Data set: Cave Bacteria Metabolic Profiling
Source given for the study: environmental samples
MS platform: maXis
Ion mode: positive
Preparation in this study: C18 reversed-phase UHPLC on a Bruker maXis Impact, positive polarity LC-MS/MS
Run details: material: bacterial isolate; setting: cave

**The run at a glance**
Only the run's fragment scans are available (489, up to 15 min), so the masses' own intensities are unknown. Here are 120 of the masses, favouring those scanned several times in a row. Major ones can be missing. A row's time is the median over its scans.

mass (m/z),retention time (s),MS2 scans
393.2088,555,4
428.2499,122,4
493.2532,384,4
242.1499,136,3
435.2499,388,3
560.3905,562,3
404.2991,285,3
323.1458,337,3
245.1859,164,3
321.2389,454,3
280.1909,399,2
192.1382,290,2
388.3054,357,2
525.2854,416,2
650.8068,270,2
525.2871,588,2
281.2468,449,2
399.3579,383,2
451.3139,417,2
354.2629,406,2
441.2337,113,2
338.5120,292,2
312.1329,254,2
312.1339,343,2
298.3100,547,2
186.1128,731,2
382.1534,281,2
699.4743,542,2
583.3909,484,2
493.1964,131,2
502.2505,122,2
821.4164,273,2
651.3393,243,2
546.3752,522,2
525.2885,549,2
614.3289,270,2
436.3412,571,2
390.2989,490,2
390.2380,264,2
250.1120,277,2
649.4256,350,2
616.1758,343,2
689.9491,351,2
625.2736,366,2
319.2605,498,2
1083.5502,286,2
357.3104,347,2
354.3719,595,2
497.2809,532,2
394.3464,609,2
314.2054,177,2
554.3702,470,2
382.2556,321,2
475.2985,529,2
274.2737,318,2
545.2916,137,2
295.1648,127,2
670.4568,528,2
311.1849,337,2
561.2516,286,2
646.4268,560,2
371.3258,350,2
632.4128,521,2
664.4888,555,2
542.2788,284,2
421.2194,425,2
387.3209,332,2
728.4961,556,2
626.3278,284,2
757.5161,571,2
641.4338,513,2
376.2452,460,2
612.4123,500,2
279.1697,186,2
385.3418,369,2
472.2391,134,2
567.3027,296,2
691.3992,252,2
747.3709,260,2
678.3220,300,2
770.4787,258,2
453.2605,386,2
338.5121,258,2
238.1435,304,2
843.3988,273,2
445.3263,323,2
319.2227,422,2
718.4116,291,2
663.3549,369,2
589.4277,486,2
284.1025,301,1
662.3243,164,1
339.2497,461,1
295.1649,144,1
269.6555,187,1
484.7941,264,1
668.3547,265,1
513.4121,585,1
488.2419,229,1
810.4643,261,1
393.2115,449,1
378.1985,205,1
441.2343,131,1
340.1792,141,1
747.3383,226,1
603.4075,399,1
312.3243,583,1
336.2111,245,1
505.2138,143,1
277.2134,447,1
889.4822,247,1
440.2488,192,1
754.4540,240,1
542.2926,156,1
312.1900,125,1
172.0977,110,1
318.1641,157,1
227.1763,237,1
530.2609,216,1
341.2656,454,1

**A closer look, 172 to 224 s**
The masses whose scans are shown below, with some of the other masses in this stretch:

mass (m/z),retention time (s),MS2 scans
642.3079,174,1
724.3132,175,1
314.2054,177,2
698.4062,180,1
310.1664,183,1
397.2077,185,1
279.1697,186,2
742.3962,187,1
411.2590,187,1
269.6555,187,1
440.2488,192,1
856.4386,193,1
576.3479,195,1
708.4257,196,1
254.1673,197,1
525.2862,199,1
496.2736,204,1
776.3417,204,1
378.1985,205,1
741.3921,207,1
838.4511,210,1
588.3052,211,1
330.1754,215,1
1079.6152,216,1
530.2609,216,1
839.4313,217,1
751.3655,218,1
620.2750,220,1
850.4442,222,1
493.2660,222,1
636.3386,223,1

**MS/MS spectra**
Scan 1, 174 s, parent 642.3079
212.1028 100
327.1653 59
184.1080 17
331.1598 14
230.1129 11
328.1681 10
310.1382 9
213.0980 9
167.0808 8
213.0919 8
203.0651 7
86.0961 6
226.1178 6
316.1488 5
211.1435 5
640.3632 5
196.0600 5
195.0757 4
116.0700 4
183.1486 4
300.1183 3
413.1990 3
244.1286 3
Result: C27H44N7O11+; most likely C27H43N7O11 as [M+H]+. No structure assigned. Confidence 0.94.
Fragment ions:
- m/z 86.0961 C5H12N+
- m/z 116.0700 C5H10NO2+
- m/z 167.0808 C8H11N2O2+
- m/z 184.1080 C8H14N3O2+
- m/z 195.0757 C9H11N2O3+
- m/z 211.1435 C11H19N2O2+
- m/z 212.1028 C9H14N3O3+
- m/z 226.1178 C10H16N3O3+

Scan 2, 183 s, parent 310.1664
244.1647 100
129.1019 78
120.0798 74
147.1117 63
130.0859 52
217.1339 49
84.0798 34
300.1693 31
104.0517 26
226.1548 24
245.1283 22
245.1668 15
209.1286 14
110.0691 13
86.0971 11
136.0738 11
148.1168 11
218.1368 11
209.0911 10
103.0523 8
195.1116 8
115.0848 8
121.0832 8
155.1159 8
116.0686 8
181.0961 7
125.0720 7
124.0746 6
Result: Small ions: 115.0848 C5H11N2O+, 86.0971 C5H12N+, 84.0798 C5H10N+. Commonly read as 84.0798 (lysine or pipecolate immonium), though other structures fit.

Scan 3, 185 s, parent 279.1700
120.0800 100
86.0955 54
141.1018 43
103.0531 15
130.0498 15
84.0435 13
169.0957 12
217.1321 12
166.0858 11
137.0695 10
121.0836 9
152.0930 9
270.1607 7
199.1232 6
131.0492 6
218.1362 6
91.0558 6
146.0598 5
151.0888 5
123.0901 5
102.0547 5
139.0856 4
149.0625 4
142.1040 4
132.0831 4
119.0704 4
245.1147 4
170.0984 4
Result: [M+H]+ of C15H22N2O3; a weak lead is H-Leu-Phe-OH, CC(C)CC(N)C(=O)NC(Cc1ccccc1)C(=O)O or something close to it. Confidence 0.54. Likely class: Carboxylic acids and derivatives.
Possible structures for C15H22N2O3 [M+H]+ (probability):
- H-Leu-Phe-OH, CC(C)CC(N)C(=O)NC(Cc1ccccc1)C(=O)O 0.32
- H-Ile-Phe, CCC(C)C(N)C(=O)NC(Cc1ccccc1)C(=O)O 0.14
- other 0.54
Fragment ions:
- m/z 84.0435 C4H6NO+
- m/z 86.0955 C5H12N+
- m/z 91.0558 C7H7+
- m/z 102.0547 C4H8NO2+
- m/z 103.0531 C8H7+
- m/z 120.0800 C8H10N+
- m/z 123.0901 C7H11N2+
- m/z 130.0498 C5H8NO3+
- m/z 131.0492 C9H7O+
- m/z 137.0695 C7H9N2O+
- m/z 139.0856 C7H11N2O+
- m/z 141.1018 C7H13N2O+
- m/z 146.0598 C9H8NO+
- m/z 166.0858 C9H12NO2+
- m/z 169.0957 C8H13N2O2+
- m/z 199.1232 C13H15N2+
- m/z 217.1321 C13H17N2O+ (loss of C2H6O2)

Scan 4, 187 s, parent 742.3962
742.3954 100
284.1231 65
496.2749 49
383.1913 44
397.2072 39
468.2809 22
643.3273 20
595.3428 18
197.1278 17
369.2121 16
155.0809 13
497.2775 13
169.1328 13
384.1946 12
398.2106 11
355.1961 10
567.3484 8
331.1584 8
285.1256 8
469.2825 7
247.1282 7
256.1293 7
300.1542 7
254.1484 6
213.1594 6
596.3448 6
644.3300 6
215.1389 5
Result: [M+H]+ of C33H55N7O12; a weak lead is CCC(C)C(NC(=O)C(CCC(=O)O)NC(=O)CNC(=O)C1CCCN1C(=O)C(N)C(C)C)C(=O)NC(C(=O)NC(CCC(=O)O)C(=O)O)C(C)C or something close to it. Confidence 0.62.
Fragment ions:
- m/z 155.0809 C7H11N2O2+
- m/z 169.1328 C9H17N2O+
- m/z 197.1278 C10H17N2O2+
- m/z 213.1594 C11H21N2O2+
- m/z 215.1389 C10H19N2O3+
- m/z 643.3273 C28H47N6O11+ (loss of C5H9NO)
- m/z 742.3954 precursor

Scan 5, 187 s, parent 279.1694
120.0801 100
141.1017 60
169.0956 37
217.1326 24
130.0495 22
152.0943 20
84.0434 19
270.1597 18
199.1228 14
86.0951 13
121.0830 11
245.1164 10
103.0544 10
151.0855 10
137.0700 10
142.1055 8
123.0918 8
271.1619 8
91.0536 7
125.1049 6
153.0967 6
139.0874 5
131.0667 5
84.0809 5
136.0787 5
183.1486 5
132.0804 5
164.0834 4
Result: [M+H]+ of C15H22N2O3; a weak lead is 2-[[(2S)-2-amino-3-phenylpropanoyl]amino]hexanoic acid, CCCCC(NC(=O)C(N)Cc1ccccc1)C(=O)O or something close to it. Confidence 0.52. Likely class: Carboxylic acids and derivatives. A better scan would help confirm this.
Fragment ions:
- m/z 84.0434 C4H6NO+
- m/z 84.0809 C5H10N+
- m/z 86.0951 C5H12N+
- m/z 91.0536 C7H7+
- m/z 103.0544 C8H7+
- m/z 120.0801 C8H10N+
- m/z 123.0918 C7H11N2+
- m/z 130.0495 C5H8NO3+
- m/z 132.0804 C9H10N+
- m/z 137.0700 C7H9N2O+
- m/z 139.0874 C7H11N2O+
- m/z 141.1017 C7H13N2O+
- m/z 151.0855 C8H11N2O+
- m/z 169.0956 C8H13N2O2+
- m/z 183.1486 C10H19N2O+ (loss of C5H4O2)
- m/z 199.1228 C13H15N2+
- m/z 217.1326 C13H17N2O+ (loss of C2H6O2)

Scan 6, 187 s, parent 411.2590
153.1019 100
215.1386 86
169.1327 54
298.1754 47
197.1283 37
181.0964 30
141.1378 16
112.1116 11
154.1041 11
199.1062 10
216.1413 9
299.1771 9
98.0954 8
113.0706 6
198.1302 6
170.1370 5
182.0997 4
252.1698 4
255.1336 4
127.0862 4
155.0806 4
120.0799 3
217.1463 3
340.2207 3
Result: C20H35N4O5+; most likely C20H34N4O5 as [M+H]+. No structure assigned. Confidence 0.87.
Fragment ions:
- m/z 98.0954 C6H12N+
- m/z 112.1116 C7H14N+
- m/z 113.0706 C5H9N2O+
- m/z 141.1378 C8H17N2+
- m/z 153.1019 C8H13N2O+
- m/z 169.1327 C9H17N2O+
- m/z 181.0964 C9H13N2O2+
- m/z 197.1283 C10H17N2O2+
- m/z 215.1386 C10H19N2O3+
- m/z 298.1754 C14H24N3O4+

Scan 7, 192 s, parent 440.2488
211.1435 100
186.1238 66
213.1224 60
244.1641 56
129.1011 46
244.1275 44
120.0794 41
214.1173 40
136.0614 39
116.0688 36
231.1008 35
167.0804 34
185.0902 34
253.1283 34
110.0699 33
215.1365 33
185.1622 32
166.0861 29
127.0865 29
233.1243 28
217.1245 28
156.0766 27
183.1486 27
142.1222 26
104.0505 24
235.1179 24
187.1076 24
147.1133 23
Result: C20H34N5O6+; most likely C20H33N5O6 as [M+H]+. No structure assigned. Confidence 0.86. Likely class: Polypeptides. A better scan would help confirm this.
Possible structures for C20H33N5O6 [M+H]+ (probability):
- CCC(C)C(NC(=O)C1CCCN1C(=O)C1CCCN1C(=O)C(N)CC(N)=O)C(=O)O (in silico) 0.07
- CC(C)CC(NC(=O)C1CCCN1C(=O)C1CCCN1C(=O)C(N)CC(N)=O)C(=O)O (in silico) 0.05
- other 0.88
Fragment ions:
- m/z 104.0505 C7H6N+
- m/z 110.0699 C5H8N3+
- m/z 120.0794 C8H10N+
- m/z 127.0865 C6H11N2O+
- m/z 142.1222 C8H16NO+
- m/z 147.1133 C6H15N2O2+
- m/z 156.0766 C6H10N3O2+
- m/z 166.0861 C9H12NO2+
- m/z 183.1486 C10H19N2O+
- m/z 186.1238 C8H16N3O2+
- m/z 187.1076 C8H15N2O3+
- m/z 211.1435 C11H19N2O2+
- m/z 213.1224 C10H17N2O3+
- m/z 217.1245 C14H17O2+
- m/z 231.1008 C14H15O3+
- m/z 233.1243 C8H17N4O4+
- m/z 244.1641 C11H22N3O3+
- m/z 253.1283 C11H17N4O3+

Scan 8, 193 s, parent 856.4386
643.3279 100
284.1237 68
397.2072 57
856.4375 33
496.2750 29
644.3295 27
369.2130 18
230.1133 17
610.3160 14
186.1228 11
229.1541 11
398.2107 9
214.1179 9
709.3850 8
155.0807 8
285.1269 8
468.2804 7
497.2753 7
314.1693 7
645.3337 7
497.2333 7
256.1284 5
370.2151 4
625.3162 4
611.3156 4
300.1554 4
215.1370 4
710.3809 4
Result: C37H62N9O14+; most likely C37H61N9O14 as [M+H]+. No structure assigned. Confidence 0.84. Likely class: Carboxylic acids and derivatives.
Possible structures for C37H61N9O14 [M+H]+ (probability):
- CCC(C)C(NC(=O)C(CCC(=O)O)NC(=O)CNC(=O)C1CCCN1C(=O)C(NC(=O)C(N)CC(N)=O)C(C)C)C(=O)NC(C(=O)NC(CCC(=O)O)C(=O)O)C(C)C (in silico) 0.07
- CC(C)CC(NC(=O)C(CCC(=O)O)NC(=O)CNC(=O)C1CCCN1C(=O)C(NC(=O)C(N)CC(N)=O)C(C)C)C(=O)NC(C(=O)NC(CCC(=O)O)C(=O)O)C(C)C (in silico) 0.04
- other 0.89

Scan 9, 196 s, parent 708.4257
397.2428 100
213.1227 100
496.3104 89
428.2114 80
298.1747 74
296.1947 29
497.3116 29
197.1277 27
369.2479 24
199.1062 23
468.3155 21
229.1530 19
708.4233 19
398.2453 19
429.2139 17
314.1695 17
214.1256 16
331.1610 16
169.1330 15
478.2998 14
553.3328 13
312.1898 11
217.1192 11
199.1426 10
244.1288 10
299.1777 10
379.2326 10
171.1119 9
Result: [M+H]+ of C34H57N7O9; probably CC(C)C(NC(=O)C(NC(=O)C1CCCN1C(=O)C(N)C(C)O)C(C)C)C(=O)NC(C(=O)N1CCCC1C(=O)N1CCCC1C(=O)O)C(C)C or a near isomer. Confidence 0.76. Likely class: Polypeptides.
Fragment ions:
- m/z 169.1330 C9H17N2O+
- m/z 171.1119 C8H15N2O2+
- m/z 197.1277 C10H17N2O2+
- m/z 213.1227 C10H17N2O3+
- m/z 229.1530 C11H21N2O3+
- m/z 708.4233 precursor

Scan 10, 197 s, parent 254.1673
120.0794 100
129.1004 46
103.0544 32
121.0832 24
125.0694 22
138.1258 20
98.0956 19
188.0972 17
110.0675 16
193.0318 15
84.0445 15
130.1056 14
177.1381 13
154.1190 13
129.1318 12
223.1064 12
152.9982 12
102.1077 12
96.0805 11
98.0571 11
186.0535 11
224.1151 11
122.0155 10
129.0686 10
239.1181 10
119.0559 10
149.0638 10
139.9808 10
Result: Small ions: 98.0956 C6H12N+.

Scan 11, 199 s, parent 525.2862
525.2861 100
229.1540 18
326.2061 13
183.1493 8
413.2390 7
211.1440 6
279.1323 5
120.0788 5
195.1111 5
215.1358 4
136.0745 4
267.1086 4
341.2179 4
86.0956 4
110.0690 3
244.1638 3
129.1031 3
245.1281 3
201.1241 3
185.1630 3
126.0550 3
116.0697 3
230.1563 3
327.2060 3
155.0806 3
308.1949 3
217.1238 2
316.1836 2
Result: Small ions: 116.0697 C5H10NO2+, 86.0956 C5H12N+. Commonly read as 86.0956 (leucine or isoleucine immonium), though other structures fit.

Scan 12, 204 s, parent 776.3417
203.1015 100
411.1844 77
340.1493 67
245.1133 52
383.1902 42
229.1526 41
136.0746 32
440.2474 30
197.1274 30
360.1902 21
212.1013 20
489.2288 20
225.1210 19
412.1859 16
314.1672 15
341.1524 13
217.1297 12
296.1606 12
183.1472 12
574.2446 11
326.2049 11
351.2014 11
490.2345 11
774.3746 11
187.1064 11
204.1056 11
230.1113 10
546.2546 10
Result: C35H50N7O13+; most likely C35H49N7O13 as [M+H]+. No structure assigned. Confidence 0.89. Likely class: Polypeptides.
Fragment ions:
- m/z 197.1274 C10H17N2O2+
- m/z 217.1297 C8H17N4O3+
- m/z 229.1526 C11H21N2O3+

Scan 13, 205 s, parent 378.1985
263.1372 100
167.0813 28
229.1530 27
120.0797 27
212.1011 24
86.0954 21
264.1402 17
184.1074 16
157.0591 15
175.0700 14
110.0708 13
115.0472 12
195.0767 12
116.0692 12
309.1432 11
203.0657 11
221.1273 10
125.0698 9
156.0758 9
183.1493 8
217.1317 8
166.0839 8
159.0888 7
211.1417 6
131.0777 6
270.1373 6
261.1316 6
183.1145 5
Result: Small ions: 116.0692 C5H10NO2+, 86.0954 C5H12N+. Commonly read as 86.0954 (leucine or isoleucine immonium), though other structures fit.

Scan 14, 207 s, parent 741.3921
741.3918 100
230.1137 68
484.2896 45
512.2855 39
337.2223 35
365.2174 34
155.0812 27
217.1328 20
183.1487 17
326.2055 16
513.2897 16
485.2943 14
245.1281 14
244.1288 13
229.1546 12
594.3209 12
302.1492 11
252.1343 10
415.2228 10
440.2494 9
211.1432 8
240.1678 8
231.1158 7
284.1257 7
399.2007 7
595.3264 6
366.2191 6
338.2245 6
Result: [M+H]+ of C36H52N8O9; a weak lead is CCC(C)C(NC(=O)C1CCCN1C(=O)CNC(=O)C1CCCN1C(=O)C(N)Cc1ccccc1)C(=O)N1CCCC1C(=O)NC(CC(N)=O)C(=O)O or something close to it. Confidence 0.53.
Fragment ions:
- m/z 155.0812 C7H11N2O2+
- m/z 183.1487 C10H19N2O+
- m/z 217.1328 C13H17N2O+
- m/z 240.1678 C7H22N5O4+
- m/z 252.1343 C12H18N3O3+
- m/z 741.3918 precursor

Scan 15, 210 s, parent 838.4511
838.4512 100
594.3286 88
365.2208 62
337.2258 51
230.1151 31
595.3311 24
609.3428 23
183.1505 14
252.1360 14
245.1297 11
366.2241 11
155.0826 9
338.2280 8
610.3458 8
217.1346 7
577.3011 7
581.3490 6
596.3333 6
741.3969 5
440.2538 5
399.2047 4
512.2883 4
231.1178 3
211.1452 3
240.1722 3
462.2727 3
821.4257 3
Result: [M+H]+ of C41H59N9O10; a weak lead is CCC(C)C(NC(=O)C1CCCN1C(=O)CNC(=O)C1CCCN1C(=O)C(Cc1ccccc1)NC(=O)C1CCCN1)C(=O)N1CCCC1C(=O)NC(CC(N)=O)C(=O)O or something close to it. Confidence 0.52. Likely class: Peptidomimetics.
Fragment ions:
- m/z 155.0826 C7H11N2O2+
- m/z 183.1505 C10H19N2O+
- m/z 217.1346 C13H17N2O+
- m/z 741.3969 C36H53N8O9+ (loss of C5H7NO)
- m/z 838.4512 precursor

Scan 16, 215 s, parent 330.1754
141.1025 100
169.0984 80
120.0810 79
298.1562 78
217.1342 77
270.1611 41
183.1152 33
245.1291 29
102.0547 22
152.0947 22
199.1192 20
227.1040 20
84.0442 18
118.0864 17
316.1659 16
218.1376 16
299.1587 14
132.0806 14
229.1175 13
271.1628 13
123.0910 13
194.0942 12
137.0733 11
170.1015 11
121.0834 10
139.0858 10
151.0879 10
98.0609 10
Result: Small ions: 118.0864 C5H12NO2+, 102.0547 C4H8NO2+.

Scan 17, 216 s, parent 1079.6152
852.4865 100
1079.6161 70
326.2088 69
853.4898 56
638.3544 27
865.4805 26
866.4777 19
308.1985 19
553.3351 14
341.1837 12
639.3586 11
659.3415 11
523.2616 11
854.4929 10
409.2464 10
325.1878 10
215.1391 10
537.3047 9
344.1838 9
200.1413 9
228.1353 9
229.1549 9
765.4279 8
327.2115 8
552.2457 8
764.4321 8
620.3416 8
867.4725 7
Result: C49H83N12O15+; most likely C49H82N12O15 as [M+H]+. No structure assigned. Confidence 0.86. Likely class: Polypeptides.
Possible structures for C49H82N12O15 [M+H]+ (probability):
- CCC(C)C(NC(=O)C(N)CC(N)=O)C(=O)N1CCCC1C(=O)N1CCCC1C(=O)NC(CC(C)C)C(=O)NC(C(=O)NC(CCC(N)=O)C(=O)NC(C(=O)N1CCCC1C(=O)NC(C(=O)O)C(C)C)C(C)O)C(C)O 0.21
- other 0.79
Fragment ions:
- m/z 215.1391 C10H19N2O3+
- m/z 228.1353 C10H18N3O3+
- m/z 1079.6161 precursor

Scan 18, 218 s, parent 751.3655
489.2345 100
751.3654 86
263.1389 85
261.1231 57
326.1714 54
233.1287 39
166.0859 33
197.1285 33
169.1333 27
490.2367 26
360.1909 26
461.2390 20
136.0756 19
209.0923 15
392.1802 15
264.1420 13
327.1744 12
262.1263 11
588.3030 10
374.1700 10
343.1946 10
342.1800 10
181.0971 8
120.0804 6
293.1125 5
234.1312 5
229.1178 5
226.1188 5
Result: [M+H]+ of C38H50N6O10; probably CC(C)C(NC(=O)C1CCCN1C(=O)C(N)Cc1ccc(O)cc1)C(=O)NC(CCC(=O)O)C(=O)N1CCCC1C(=O)NC(Cc1ccccc1)C(=O)O or a near isomer. Confidence 0.78. Likely class: Carboxylic acids and derivatives.
Fragment ions:
- m/z 120.0804 C8H10N+
- m/z 136.0756 C8H10NO+
- m/z 166.0859 C9H12NO2+
- m/z 169.1333 C9H17N2O+
- m/z 181.0971 C9H13N2O2+
- m/z 197.1285 C10H17N2O2+
- m/z 209.0923 C10H13N2O3+
- m/z 226.1188 C10H16N3O3+
- m/z 233.1287 C13H17N2O2+
- m/z 261.1231 C14H17N2O3+
- m/z 263.1389 C14H19N2O3+
- m/z 751.3654 precursor

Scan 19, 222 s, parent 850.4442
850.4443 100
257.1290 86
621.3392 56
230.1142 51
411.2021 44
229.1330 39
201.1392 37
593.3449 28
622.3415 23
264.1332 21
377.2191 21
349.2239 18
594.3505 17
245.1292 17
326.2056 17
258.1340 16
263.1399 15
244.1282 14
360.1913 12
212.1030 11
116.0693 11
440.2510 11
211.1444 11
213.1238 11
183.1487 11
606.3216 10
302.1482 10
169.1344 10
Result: Best ion formula, uncertain: C42H60N9O10+. Confidence 0.59.
Fragment ions:
- m/z 169.1344 C9H17N2O+
- m/z 183.1487 C10H19N2O+
- m/z 201.1392 C13H17N2+
- m/z 211.1444 C11H19N2O2+
- m/z 213.1238 C10H17N2O3+
- m/z 229.1330 C14H17N2O+
- m/z 263.1399 C14H19N2O3+
- m/z 850.4443 precursor

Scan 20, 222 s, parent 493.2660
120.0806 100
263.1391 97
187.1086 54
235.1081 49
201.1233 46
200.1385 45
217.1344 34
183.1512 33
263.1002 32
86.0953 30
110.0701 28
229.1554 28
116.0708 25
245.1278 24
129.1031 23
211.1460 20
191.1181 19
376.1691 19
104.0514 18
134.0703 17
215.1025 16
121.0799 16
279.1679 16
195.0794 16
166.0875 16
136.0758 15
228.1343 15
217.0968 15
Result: Small ions: 116.0708 C5H10NO2+, 86.0953 C5H12N+. Commonly read as 86.0953 (leucine or isoleucine immonium), though other structures fit.

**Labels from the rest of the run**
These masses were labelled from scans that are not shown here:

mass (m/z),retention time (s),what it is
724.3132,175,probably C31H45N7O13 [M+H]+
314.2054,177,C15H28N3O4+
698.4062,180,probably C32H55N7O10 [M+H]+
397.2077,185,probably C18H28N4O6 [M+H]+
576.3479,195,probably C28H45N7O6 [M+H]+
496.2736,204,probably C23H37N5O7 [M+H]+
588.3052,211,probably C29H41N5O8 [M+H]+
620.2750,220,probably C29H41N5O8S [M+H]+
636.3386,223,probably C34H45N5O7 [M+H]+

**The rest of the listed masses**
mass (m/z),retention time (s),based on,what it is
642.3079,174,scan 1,probably C27H43N7O11 [M+H]+
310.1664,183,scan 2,unlabelled
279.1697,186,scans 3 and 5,"tentatively H-Leu-Phe-OH or an isomer, C15H22N2O3 [M+H]+"
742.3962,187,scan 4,"tentatively CCC(C)C(NC(=O)C(CCC(=O)O)NC(=O)CNC(=O)C1CCCN1C(=O)C(N)C(C)C)C(=O)NC(C(=O)NC(CCC(=O)O)C(=O)O)C(C)C or an isomer, C33H55N7O12 [M+H]+"
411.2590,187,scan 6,probably C20H34N4O5 [M+H]+
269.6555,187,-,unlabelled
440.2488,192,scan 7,probably C20H33N5O6 [M+H]+
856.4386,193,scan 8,probably C37H61N9O14 [M+H]+
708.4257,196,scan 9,"likely CC(C)C(NC(=O)C(NC(=O)C1CCCN1C(=O)C(N)C(C)O)C(C)C)C(=O)NC(C(=O)N1CCCC1C(=O)N1CCCC1C(=O)O)C(C)C or an isomer, C34H57N7O9 [M+H]+"
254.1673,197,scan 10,unlabelled
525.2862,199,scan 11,unlabelled
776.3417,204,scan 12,probably C35H49N7O13 [M+H]+
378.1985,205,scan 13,unlabelled
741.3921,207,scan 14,"tentatively CCC(C)C(NC(=O)C1CCCN1C(=O)CNC(=O)C1CCCN1C(=O)C(N)Cc1ccccc1)C(=O)N1CCCC1C(=O)NC(CC(N)=O)C(=O)O or an isomer, C36H52N8O9 [M+H]+"
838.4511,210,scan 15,"tentatively CCC(C)C(NC(=O)C1CCCN1C(=O)CNC(=O)C1CCCN1C(=O)C(Cc1ccccc1)NC(=O)C1CCCN1)C(=O)N1CCCC1C(=O)NC(CC(N)=O)C(=O)O or an isomer, C41H59N9O10 [M+H]+"
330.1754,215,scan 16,unlabelled
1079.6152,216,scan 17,probably C49H82N12O15 [M+H]+
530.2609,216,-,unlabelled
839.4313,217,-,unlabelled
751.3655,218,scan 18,"likely CC(C)C(NC(=O)C1CCCN1C(=O)C(N)Cc1ccc(O)cc1)C(=O)NC(CCC(=O)O)C(=O)N1CCCC1C(=O)NC(Cc1ccccc1)C(=O)O or an isomer, C38H50N6O10 [M+H]+"
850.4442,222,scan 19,tentatively C42H60N9O10+
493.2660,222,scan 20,unlabelled